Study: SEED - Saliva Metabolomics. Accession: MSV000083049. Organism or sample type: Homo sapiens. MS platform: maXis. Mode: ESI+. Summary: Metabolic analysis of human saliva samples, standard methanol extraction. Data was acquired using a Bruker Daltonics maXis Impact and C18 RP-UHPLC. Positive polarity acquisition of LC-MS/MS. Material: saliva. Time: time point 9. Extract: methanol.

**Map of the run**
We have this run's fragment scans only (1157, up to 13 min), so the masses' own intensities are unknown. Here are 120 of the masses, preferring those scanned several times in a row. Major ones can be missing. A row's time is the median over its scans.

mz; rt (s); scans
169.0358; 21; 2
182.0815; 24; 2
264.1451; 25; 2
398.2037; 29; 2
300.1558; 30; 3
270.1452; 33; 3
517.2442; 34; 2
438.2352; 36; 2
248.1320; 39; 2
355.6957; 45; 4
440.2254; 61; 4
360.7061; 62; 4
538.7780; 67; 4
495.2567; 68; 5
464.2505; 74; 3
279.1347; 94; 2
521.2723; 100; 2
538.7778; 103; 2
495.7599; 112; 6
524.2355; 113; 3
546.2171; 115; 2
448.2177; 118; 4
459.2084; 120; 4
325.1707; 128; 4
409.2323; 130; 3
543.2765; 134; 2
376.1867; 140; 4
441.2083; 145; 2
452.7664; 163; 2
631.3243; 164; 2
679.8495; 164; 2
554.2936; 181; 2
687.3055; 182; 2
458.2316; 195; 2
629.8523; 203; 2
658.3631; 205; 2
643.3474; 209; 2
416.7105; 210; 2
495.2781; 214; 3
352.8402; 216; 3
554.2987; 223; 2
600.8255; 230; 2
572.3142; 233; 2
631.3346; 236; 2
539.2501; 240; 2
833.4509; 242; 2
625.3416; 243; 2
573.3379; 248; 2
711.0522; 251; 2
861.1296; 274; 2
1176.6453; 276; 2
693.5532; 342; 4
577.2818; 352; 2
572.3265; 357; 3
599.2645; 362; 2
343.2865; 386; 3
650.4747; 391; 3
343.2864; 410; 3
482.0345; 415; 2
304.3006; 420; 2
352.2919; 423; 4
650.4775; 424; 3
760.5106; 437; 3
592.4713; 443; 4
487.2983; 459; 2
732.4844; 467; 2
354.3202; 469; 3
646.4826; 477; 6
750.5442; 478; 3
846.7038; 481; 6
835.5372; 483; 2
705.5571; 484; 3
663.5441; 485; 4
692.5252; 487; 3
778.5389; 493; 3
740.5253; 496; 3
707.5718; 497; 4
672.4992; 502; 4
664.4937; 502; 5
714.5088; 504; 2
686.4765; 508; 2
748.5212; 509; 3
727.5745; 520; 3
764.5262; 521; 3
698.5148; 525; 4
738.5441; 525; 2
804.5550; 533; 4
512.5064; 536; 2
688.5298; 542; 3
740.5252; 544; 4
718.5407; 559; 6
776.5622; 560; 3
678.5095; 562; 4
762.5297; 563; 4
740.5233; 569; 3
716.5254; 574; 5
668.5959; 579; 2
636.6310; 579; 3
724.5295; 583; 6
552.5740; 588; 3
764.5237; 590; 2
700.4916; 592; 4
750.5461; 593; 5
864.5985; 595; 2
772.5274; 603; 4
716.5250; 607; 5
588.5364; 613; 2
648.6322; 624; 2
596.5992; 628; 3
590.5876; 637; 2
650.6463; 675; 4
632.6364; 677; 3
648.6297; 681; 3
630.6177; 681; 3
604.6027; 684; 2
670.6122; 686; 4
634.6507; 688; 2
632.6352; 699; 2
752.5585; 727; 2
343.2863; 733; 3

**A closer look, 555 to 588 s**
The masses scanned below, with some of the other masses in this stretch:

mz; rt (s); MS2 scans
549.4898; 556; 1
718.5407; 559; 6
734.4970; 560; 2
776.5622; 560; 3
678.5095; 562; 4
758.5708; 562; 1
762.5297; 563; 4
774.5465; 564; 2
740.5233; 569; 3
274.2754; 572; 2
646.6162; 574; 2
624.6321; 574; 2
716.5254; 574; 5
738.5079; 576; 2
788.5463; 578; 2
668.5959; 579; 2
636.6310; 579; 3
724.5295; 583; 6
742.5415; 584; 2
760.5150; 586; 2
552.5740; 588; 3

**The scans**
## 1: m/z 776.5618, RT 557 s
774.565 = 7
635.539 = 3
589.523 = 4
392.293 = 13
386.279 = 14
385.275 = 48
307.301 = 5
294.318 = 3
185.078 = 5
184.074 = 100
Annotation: Composition C45H79NO7P+; not identified further. Estimated probability 1.00. Class: Glycerophospholipids.
Assigned peaks: 184.074 = C5H15NO4P+; 307.301 = C21H39O+; 589.523 = C38H69O4+ (C7H10NO3P lost)

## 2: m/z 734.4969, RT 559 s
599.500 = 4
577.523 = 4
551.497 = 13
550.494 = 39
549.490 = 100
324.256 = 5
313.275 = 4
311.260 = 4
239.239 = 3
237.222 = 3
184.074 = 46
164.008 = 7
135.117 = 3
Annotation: Fragments are those of a phosphatidylserine. Mass fits PS 32:1, C38H72NO10P, as [M+H]+. Only the total of carbons and double bonds is known.
Assigned peaks: 324.256 = C19H34NO3+; 549.490 = C35H65O4+ (C3H8NO6P lost)

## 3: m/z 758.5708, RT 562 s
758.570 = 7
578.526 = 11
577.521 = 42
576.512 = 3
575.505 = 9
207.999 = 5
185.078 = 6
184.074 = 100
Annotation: phosphatidylcholine; PC 34:2; C42H80NO8P; [M+H]+.
Assigned peaks: 184.074 = C5H15NO4P+; 575.505 = C37H67O4+ (C5H14NO4P lost); 577.521 = C37H69O4+ (C5H12NO4P lost); 758.570 = C42H81NO8P+ (precursor)

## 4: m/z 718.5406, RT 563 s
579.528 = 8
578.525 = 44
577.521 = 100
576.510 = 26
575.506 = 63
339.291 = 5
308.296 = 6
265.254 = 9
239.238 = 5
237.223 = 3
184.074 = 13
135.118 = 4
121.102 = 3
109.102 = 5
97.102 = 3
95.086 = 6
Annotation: Composition C39H77NO8P+; not identified further. Estimated probability 0.99. Class: Glycerophospholipids.
Assigned peaks: 95.086 = C7H11+; 109.102 = C8H13+; 135.118 = C10H15+; 184.074 = C5H15NO4P+; 239.238 = C16H31O+; 265.254 = C18H33O+; 308.296 = C20H38NO+; 339.291 = C21H39O3+; 575.506 = C37H67O4+; 577.521 = C37H69O4+ (C2H8NO4P lost)

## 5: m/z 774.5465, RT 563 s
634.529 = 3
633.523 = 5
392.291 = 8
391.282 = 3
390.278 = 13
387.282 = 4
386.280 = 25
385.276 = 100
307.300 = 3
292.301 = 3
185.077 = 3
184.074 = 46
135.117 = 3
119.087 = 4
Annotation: Composition C45H77NO7P+; not identified further. Estimated probability 1.00. Class: Glycerophospholipids.
Assigned peaks: 184.074 = C5H15NO4P+; 392.291 = C20H43NO4P+

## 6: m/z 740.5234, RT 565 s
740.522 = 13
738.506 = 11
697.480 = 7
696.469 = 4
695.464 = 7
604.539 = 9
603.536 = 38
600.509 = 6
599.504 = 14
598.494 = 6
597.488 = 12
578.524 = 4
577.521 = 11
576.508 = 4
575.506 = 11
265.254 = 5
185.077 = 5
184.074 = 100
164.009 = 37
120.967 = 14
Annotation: Composition C39H76NNaO8P+; not identified further. Estimated probability 0.95. Class: Glycerophospholipids. This ion alone may not settle the call.
Assigned peaks: 164.009 = C2H8NNaO4P+; 265.254 = C18H33O+; 599.504 = C37H68NaO4+ (C2H8NO4P lost); 603.536 = C37H72NaO4+ (C2H4NO4P lost); 695.464 = C37H69NaO8P+ (C2H7N lost); 697.480 = C37H71NaO8P+ (C2H5N lost); 740.522 = C39H76NNaO8P+ (precursor)

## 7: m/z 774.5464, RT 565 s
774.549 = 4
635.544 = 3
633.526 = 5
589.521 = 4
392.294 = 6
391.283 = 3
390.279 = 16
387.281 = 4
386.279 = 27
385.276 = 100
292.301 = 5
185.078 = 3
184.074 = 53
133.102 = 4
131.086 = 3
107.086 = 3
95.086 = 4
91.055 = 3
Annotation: Composition C45H77NO7P+; not identified further. Estimated probability 1.00. Class: Glycerophospholipids.
Assigned peaks: 184.074 = C5H15NO4P+; 292.301 = C20H38N+; 385.276 = C25H37O3+; 633.526 = C43H69O3+ (C2H8NO4P lost); 774.549 = C45H77NO7P+ (precursor)

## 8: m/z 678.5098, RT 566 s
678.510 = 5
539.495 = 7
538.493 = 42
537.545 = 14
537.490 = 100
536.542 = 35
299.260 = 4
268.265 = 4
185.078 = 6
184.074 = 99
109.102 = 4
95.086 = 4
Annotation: Composition C36H73NO8P+; not identified further. Estimated probability 0.99. Class: Glycerophospholipids.
Assigned peaks: 184.074 = C5H15NO4P+; 536.542 = C35H70NO2+ (CH3O6P lost); 537.490 = C34H65O4+ (C2H8NO4P lost); 678.510 = C36H73NO8P+ (precursor)

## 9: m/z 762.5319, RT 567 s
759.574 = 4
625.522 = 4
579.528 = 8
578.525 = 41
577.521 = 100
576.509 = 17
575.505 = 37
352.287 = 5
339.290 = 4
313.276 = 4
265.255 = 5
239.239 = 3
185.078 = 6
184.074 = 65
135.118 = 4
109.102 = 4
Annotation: C40H77NO10P+; most likely C40H76NO10P as [M+H]+. No structure assigned. Estimated probability 0.98. Class: Glycerophospholipids.
Assigned peaks: 184.074 = C5H15NO4P+; 265.255 = C18H33O+; 313.276 = C19H37O3+; 339.290 = C21H39O3+; 352.287 = C21H38NO3+; 575.505 = C37H67O4+ (C3H10NO6P lost); 577.521 = C37H69O4+ (C3H8NO6P lost)

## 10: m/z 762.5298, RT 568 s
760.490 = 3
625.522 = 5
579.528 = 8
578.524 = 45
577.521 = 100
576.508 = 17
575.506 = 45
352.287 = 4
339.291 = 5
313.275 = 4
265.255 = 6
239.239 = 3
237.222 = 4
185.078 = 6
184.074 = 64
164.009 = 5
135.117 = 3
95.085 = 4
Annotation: C40H77NO10P+; most likely C40H76NO10P as [M+H]+. No structure assigned. Estimated probability 0.97. Class: Glycerophospholipids.
Assigned peaks: 184.074 = C5H15NO4P+; 265.255 = C18H33O+; 313.275 = C19H37O3+; 339.291 = C21H39O3+; 352.287 = C21H38NO3+; 575.506 = C37H67O4+ (C3H10NO6P lost); 577.521 = C37H69O4+ (C3H8NO6P lost)

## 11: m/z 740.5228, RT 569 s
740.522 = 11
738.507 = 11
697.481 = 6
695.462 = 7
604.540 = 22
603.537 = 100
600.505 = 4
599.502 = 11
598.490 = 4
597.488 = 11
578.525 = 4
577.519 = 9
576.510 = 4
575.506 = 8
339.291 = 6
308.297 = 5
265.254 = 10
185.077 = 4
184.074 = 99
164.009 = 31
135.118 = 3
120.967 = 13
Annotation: Ion formula probably C39H76NNaO8P+. This ion alone may not settle the call. Estimated probability 0.83.
Assigned peaks: 164.009 = C2H8NNaO4P+; 265.254 = C18H33O+; 308.297 = C20H38NO+; 339.291 = C21H39O3+; 599.502 = C37H68NaO4+ (C2H8NO4P lost); 695.462 = C37H69NaO8P+ (C2H7N lost); 697.481 = C37H71NaO8P+ (C2H5N lost); 740.522 = C39H76NNaO8P+ (precursor)

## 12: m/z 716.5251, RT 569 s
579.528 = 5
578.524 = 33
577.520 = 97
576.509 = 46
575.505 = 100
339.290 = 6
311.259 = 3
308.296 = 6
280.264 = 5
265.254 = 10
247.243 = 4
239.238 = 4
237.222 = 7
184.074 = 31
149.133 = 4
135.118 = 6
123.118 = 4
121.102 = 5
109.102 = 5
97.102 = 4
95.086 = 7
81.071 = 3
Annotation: Composition C39H75NO8P+; not identified further. Estimated probability 1.00. Class: Glycerophospholipids.
Assigned peaks: 95.086 = C7H11+; 97.102 = C7H13+; 109.102 = C8H13+; 121.102 = C9H13+; 123.118 = C9H15+; 135.118 = C10H15+; 184.074 = C5H15NO4P+; 237.222 = C16H29O+; 239.238 = C16H31O+; 265.254 = C18H33O+; 280.264 = C18H34NO+; 308.296 = C20H38NO+; 339.290 = C21H39O3+; 575.505 = C37H67O4+ (C2H8NO4P lost); 577.520 = C37H69O4+ (C2H6NO4P lost)

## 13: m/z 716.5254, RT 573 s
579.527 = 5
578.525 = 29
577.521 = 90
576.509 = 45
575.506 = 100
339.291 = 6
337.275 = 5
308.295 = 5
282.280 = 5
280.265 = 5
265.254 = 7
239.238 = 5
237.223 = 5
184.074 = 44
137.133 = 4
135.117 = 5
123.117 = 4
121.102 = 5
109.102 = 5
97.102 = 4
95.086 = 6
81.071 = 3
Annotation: Composition C39H75NO8P+; not identified further. Estimated probability 1.00. Class: Glycerophospholipids.
Assigned peaks: 95.086 = C7H11+; 109.102 = C8H13+; 121.102 = C9H13+; 123.117 = C9H15+; 135.117 = C10H15+; 184.074 = C5H15NO4P+; 237.223 = C16H29O+; 239.238 = C16H31O+; 265.254 = C18H33O+; 280.265 = C18H34NO+; 282.280 = C18H36NO+; 308.295 = C20H38NO+; 337.275 = C21H37O3+; 339.291 = C21H39O3+; 575.506 = C37H67O4+ (C2H8NO4P lost); 577.521 = C37H69O4+ (C2H6NO4P lost)

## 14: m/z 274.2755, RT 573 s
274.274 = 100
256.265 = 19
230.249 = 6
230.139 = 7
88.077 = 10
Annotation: C16H36NO2+; most likely C16H35NO2 as [M+H]+. No structure assigned. Estimated probability 0.95.
Possible structures for C16H35NO2 [M+H]+ (probability): Lauryldiethanolamine, CCCCCCCCCCCCN(CCO)CCO 0.38; not listed 0.62
Assigned peaks: 230.249 = C14H32NO+ (C2H4O lost); 256.265 = C16H34NO+ (H2O lost); 274.274 = C16H36NO2+ (precursor)

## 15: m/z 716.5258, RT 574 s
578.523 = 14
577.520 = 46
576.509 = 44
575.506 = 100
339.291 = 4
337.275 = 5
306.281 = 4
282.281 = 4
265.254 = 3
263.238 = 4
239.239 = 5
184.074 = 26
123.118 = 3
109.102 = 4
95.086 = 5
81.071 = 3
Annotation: Composition C39H75NO8P+; not identified further. Estimated probability 1.00. Class: Glycerophospholipids.
Assigned peaks: 95.086 = C7H11+; 184.074 = C5H15NO4P+; 239.239 = C16H31O+; 337.275 = C21H37O3+; 575.506 = C37H67O4+ (C2H8NO4P lost); 577.520 = C37H69O4+ (C2H6NO4P lost)

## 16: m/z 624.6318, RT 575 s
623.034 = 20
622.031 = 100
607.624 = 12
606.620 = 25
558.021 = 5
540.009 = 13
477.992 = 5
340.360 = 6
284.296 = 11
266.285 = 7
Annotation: Ion formula probably C40H82NO3+. Much of the strong signal is not assigned to this ion.

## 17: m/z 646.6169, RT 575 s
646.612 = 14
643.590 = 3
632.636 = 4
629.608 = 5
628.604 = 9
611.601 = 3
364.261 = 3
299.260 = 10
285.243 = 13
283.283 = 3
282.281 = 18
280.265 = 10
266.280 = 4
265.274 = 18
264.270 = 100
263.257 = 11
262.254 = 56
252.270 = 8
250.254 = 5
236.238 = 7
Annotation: Cer 42:3;O2, C42H79NO3, [M+H]+; ceramide by its class-specific fragments.
Assigned peaks: 236.238 = C16H30N+; 250.254 = C17H32N+; 252.270 = C17H34N+; 262.254 = C18H32N+; 264.270 = C18H34N+; 280.265 = C18H34NO+; 282.281 = C18H36NO+; 285.243 = C17H33O3+; 299.260 = C18H35O3+; 628.604 = C42H78NO2+ (H2O lost); 646.612 = C42H80NO3+ (precursor)

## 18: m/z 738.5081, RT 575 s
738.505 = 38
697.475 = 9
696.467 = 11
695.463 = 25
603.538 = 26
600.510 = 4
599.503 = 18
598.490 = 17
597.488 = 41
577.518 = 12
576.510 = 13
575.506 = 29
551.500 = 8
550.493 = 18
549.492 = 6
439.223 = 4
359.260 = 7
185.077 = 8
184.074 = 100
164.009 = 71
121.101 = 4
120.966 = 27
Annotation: Composition C39H74NNaO8P+; not identified further. Estimated probability 0.98. Class: Glycerophospholipids.
Assigned peaks: 164.009 = C2H8NNaO4P+; 359.260 = C23H35O3+; 439.223 = C21H37NaO6P+; 549.492 = C35H65O4+ (C4H9NNaO4P lost); 599.503 = C37H68NaO4+ (C2H6NO4P lost); 695.463 = C37H69NaO8P+ (C2H5N lost); 738.505 = C39H74NNaO8P+ (precursor)

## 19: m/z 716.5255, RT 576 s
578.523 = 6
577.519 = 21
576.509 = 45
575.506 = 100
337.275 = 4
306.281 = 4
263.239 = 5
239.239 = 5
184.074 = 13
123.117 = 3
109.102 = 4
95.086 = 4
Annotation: Composition C39H75NO8P+; not identified further. Estimated probability 1.00. Class: Glycerophospholipids.
Assigned peaks: 95.086 = C7H11+; 184.074 = C5H15NO4P+; 239.239 = C16H31O+; 263.239 = C18H31O+; 306.281 = C20H36NO+; 337.275 = C21H37O3+; 575.506 = C37H67O4+ (C2H8NO4P lost); 577.519 = C37H69O4+ (C2H6NO4P lost)

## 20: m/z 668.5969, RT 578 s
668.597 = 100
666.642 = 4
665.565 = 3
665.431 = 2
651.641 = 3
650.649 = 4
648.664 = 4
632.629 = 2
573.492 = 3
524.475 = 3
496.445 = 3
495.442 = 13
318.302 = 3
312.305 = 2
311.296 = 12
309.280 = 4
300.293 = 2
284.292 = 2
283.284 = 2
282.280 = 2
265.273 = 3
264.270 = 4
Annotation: Composition C42H79NNaO3+; not identified further. This ion alone may not settle the call.

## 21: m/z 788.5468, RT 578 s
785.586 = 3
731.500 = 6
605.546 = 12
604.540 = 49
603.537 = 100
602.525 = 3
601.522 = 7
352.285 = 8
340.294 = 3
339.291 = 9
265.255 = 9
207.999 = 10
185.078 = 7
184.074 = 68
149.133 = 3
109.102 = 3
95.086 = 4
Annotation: Level 3: PS 36:2 | C42H78NO10P | [M+H]+.
Assigned peaks: 265.255 = C18H33O+; 339.291 = C21H39O3+; 352.285 = C21H38NO3+; 601.522 = C39H69O4+ (C3H10NO6P lost); 603.537 = C39H71O4+ (C3H8NO6P lost)

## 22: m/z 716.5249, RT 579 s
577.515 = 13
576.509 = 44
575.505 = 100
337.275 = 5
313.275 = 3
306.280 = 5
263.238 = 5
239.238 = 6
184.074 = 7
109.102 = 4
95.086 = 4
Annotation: Composition C39H75NO8P+; not identified further. Estimated probability 1.00. Class: Glycerophospholipids.
Assigned peaks: 95.086 = C7H11+; 184.074 = C5H15NO4P+; 239.238 = C16H31O+; 263.238 = C18H31O+; 306.280 = C20H36NO+; 337.275 = C21H37O3+; 575.505 = C37H67O4+ (C2H8NO4P lost)

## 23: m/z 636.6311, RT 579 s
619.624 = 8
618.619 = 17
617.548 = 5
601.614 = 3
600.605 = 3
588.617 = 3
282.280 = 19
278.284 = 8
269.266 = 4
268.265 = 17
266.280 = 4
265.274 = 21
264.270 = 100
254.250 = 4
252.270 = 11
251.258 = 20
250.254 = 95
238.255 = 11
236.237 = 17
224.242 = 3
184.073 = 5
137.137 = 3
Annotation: Cer 41:1;O2, C41H81NO3, [M+H]+; ceramide by its class-specific fragments. Only the total of carbons and double bonds is known.
Assigned peaks: 236.237 = C16H30N+; 238.255 = C16H32N+; 250.254 = C17H32N+; 252.270 = C17H34N+; 254.250 = C16H32NO+; 264.270 = C18H34N+; 268.265 = C17H34NO+; 278.284 = C19H36N+; 282.280 = C18H36NO+; 618.619 = C41H80NO2+ (H2O lost)

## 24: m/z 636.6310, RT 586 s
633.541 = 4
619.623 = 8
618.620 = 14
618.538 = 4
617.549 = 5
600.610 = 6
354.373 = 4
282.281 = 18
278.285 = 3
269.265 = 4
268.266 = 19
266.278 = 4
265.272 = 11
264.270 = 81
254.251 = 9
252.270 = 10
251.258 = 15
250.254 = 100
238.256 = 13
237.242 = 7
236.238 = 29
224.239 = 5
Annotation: Level 3: Cer 41:1;O2 | C41H81NO3 | [M+H]+. Sum composition; the individual chains are not resolved.
Assigned peaks: 224.239 = C15H30N+; 236.238 = C16H30N+; 250.254 = C17H32N+; 252.270 = C17H34N+; 264.270 = C18H34N+; 268.266 = C17H34NO+; 282.281 = C18H36NO+; 354.373 = C23H48NO+; 600.610 = C41H78NO+ (2 H2O lost); 618.620 = C41H80NO2+ (H2O lost)

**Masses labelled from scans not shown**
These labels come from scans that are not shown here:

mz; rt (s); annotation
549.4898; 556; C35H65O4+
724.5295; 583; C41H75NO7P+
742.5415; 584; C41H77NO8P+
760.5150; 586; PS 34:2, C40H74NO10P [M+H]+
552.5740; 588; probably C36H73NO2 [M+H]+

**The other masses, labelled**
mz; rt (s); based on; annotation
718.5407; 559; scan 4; C39H77NO8P+
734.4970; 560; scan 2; PS 32:1, C38H72NO10P [M+H]+
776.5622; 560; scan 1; C45H79NO7P+
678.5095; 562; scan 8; C36H73NO8P+
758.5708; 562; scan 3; PC 34:2, C42H80NO8P [M+H]+
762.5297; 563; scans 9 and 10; probably C40H76NO10P [M+H]+
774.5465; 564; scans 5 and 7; C45H77NO7P+
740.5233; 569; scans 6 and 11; probably C39H76NNaO8P+
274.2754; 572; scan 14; probably C16H35NO2 [M+H]+
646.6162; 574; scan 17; Cer 42:3;O2, C42H79NO3 [M+H]+
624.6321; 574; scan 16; tentatively C40H82NO3+ (the spectrum may be mixed)
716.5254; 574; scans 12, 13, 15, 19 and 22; C39H75NO8P+
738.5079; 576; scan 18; C39H74NNaO8P+
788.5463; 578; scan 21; PS 36:2, C42H78NO10P [M+H]+
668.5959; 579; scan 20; probably C42H79NNaO3+
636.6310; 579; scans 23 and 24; Cer 41:1;O2, C41H81NO3 [M+H]+